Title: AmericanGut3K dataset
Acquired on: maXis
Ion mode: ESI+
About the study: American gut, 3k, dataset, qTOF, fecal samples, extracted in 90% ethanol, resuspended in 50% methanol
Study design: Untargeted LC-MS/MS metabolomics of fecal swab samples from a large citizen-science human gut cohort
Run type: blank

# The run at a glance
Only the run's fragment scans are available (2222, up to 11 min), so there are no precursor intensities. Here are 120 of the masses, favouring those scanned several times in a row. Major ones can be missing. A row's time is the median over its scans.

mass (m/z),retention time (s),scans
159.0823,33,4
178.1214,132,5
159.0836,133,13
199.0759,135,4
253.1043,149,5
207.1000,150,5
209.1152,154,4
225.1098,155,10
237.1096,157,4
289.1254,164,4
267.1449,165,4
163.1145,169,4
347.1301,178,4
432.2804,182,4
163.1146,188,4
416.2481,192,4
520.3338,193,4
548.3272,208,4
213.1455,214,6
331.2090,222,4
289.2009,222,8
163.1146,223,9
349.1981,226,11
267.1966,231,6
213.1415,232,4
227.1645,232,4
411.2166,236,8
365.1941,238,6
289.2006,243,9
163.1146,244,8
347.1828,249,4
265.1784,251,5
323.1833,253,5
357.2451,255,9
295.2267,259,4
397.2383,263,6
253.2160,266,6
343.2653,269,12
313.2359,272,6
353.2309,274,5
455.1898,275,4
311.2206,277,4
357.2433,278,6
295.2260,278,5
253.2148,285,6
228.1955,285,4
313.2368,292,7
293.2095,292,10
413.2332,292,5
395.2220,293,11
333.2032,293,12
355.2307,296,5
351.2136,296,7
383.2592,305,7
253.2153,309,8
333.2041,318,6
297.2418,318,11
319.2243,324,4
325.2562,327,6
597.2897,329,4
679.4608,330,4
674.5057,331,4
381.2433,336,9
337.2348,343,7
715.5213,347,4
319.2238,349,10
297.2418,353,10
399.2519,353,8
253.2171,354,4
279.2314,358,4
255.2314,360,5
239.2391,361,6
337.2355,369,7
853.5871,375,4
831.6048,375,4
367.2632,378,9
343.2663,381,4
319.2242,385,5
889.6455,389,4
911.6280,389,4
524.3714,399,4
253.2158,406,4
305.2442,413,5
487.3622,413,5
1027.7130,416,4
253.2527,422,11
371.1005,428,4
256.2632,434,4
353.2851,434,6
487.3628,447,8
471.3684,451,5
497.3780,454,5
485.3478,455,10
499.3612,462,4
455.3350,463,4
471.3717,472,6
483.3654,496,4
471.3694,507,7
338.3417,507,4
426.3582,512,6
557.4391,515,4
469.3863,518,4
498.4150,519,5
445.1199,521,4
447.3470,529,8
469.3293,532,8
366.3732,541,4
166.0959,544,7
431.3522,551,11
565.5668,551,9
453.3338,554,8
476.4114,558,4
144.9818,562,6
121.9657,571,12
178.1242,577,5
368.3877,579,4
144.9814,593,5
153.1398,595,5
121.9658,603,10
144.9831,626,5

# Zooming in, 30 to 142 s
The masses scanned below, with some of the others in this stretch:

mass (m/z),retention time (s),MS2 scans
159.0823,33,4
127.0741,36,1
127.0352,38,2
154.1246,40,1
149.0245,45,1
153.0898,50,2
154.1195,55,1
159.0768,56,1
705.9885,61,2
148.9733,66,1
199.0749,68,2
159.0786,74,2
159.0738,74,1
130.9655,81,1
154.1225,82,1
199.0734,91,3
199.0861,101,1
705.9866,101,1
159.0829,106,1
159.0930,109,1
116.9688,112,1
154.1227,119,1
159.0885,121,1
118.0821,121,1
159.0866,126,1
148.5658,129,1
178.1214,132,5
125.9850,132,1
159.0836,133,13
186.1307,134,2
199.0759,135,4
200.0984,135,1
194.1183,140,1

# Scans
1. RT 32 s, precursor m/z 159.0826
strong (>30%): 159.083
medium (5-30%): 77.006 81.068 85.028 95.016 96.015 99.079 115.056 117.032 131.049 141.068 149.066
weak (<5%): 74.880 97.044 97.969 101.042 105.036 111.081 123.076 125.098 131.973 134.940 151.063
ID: Ion formula probably C8H15OS+. The call may need more than this one scan.

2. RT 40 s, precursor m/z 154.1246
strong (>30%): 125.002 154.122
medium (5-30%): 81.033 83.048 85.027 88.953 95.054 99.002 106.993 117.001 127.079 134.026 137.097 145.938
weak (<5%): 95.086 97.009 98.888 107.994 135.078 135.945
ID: By mass alone: 137.097 C9H13O+, 95.086 C7H11+.

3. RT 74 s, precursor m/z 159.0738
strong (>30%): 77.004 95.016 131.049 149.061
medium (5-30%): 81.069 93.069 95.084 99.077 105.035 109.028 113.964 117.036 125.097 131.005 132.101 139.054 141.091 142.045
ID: Unassigned.

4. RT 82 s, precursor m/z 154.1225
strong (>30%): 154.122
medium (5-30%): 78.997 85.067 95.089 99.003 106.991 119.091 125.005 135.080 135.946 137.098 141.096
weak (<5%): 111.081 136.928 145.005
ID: Ion formula probably C9H16NO+.

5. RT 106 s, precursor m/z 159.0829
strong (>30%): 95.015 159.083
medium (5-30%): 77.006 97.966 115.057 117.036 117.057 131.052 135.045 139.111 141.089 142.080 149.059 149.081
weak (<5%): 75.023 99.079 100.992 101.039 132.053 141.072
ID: Mass differences fit H2O to 141.072, C2H4 to 131.052, C3H6 to 117.036.

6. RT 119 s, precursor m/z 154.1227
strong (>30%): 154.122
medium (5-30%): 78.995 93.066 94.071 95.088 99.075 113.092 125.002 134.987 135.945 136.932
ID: Ion formula probably C9H16NO+.

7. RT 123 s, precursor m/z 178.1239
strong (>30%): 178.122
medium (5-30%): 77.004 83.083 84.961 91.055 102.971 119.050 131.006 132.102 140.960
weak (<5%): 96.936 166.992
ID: Mass differences fit C3H9N to 119.050. By mass alone: 91.055 C7H7+.

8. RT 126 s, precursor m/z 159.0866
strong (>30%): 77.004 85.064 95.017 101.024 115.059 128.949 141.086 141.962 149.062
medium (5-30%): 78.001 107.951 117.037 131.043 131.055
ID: Mass differences fit C2H4 to 131.055.

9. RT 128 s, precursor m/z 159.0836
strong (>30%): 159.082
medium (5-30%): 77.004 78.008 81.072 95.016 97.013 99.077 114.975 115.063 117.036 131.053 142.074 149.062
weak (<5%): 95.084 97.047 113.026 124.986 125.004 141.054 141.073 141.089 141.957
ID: Ion formula probably C8H15OS+. This scan alone may not settle the call.

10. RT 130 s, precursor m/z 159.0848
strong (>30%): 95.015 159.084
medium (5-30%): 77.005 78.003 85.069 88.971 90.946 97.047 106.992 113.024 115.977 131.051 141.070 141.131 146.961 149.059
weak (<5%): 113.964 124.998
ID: Ion formula probably C8H15OS+. This scan alone may not settle the call.

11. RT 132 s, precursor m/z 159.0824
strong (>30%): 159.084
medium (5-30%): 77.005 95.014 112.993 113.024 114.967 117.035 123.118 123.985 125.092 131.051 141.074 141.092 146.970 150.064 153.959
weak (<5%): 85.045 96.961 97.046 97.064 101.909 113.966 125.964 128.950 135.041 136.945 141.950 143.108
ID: Mass differences fit C2H4 to 131.051, C3H6 to 117.035.

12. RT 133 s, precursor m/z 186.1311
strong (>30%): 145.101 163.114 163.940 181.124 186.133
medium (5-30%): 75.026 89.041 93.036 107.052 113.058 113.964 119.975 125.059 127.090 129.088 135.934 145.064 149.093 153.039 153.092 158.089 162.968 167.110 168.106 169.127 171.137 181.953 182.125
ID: Unknown.

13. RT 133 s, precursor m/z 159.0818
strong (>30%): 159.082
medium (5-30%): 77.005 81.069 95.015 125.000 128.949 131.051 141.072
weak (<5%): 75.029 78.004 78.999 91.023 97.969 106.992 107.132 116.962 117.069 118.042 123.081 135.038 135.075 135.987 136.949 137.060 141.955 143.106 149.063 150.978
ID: Mass differences fit H2O to 141.072, C2H4 to 131.051.

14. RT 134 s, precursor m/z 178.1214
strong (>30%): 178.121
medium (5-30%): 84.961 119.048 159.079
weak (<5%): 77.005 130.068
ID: Ion formula C11H16NO+; adduct and structure open. This scan alone may not settle the call. (p = 0.93).
Annotated peaks:
  178.121 C11H16NO+ (precursor)
  119.048 C8H7O+
Candidates for C11H16NO [M]+, with the chance of each:
  (2-formylphenyl)methyl-trimethylazanium, C[N+](C)(C)Cc1ccccc1C=O: 7%
  trimethyl-(4-methylbenzoyl)azanium, Cc1ccc(C(=O)[N+](C)(C)C)cc1: 5%
  trimethyl(phenacyl)azanium, C[N+](C)(C)CC(=O)c1ccccc1: 4%
  not listed: 84%

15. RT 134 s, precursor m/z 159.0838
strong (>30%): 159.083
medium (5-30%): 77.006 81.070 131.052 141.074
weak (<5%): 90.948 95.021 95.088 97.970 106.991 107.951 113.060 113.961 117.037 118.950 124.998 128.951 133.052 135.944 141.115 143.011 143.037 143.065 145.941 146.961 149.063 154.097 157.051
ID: C8H15OS+; most likely C8H14OS as [M+H]+. No structure assigned. (p = 0.80).
Annotated peaks:
  159.083 C8H15OS+ (precursor)
  141.074 C8H13S+
  131.052 C6H11OS+
  117.037 C5H9OS+
  81.070 C6H9+
  77.006 C2H5OS+

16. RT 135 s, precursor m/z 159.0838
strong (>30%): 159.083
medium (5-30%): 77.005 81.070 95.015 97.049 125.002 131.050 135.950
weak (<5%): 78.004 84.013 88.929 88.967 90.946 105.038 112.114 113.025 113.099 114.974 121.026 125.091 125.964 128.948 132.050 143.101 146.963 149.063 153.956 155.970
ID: Ion formula probably C8H15OS+.

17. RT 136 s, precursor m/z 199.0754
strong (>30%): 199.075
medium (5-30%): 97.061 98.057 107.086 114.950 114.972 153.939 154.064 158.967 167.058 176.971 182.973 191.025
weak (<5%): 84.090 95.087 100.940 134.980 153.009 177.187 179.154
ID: Ion formula probably C13H11O2+. This ion alone may not settle the call.

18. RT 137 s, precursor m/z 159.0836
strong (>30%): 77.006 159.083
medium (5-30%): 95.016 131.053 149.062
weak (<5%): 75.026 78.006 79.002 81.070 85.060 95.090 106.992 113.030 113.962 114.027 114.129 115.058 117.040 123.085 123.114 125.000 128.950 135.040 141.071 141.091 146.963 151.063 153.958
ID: C8H15OS+; most likely C8H14OS as [M+H]+. No structure assigned. This scan alone may not settle the call. (p = 0.74).
Annotated peaks:
  159.083 C8H15OS+ (precursor)
  131.053 C6H11OS+
  81.070 C6H9+
  77.006 C2H5OS+
  75.026 C3H7S+

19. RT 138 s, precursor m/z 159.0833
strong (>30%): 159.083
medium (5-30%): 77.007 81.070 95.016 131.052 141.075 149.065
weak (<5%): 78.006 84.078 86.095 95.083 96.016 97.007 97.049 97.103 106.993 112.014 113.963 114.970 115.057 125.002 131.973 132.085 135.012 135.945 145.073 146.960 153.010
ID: Ion formula probably C8H15OS+. This scan alone may not settle the call.

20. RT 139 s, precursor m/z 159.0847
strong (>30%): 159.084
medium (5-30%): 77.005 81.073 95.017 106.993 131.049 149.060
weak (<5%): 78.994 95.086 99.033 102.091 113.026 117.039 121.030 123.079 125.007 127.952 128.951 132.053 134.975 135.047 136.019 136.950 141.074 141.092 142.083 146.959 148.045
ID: Ion formula probably C8H15OS+. This scan alone may not settle the call.

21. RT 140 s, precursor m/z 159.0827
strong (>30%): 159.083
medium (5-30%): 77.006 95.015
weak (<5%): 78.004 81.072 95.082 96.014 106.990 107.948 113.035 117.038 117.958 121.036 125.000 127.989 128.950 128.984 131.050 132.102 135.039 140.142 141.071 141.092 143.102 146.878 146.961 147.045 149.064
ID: Ion formula probably C8H15OS+. This scan alone may not settle the call.

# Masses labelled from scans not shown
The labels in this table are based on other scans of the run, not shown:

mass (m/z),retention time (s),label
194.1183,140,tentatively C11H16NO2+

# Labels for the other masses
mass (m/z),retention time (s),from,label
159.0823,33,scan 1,tentatively C8H15OS+
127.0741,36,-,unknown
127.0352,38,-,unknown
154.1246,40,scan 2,unknown
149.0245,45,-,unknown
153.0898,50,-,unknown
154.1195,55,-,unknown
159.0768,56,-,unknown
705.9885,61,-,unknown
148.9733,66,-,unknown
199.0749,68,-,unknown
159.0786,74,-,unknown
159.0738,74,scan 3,unknown
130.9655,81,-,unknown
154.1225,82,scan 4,tentatively C9H16NO+
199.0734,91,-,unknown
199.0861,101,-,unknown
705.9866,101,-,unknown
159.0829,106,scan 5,unknown
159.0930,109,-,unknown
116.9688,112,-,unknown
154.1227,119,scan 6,tentatively C9H16NO+
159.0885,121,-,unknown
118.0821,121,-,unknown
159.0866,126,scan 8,unknown
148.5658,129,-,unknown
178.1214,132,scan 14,probably C11H16NO+
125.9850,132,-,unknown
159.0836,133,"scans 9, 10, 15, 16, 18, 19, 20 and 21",probably C8H14OS [M+H]+
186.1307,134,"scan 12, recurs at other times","unknown (perhaps background, or a peak's tail)"
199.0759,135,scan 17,tentatively C13H11O2+
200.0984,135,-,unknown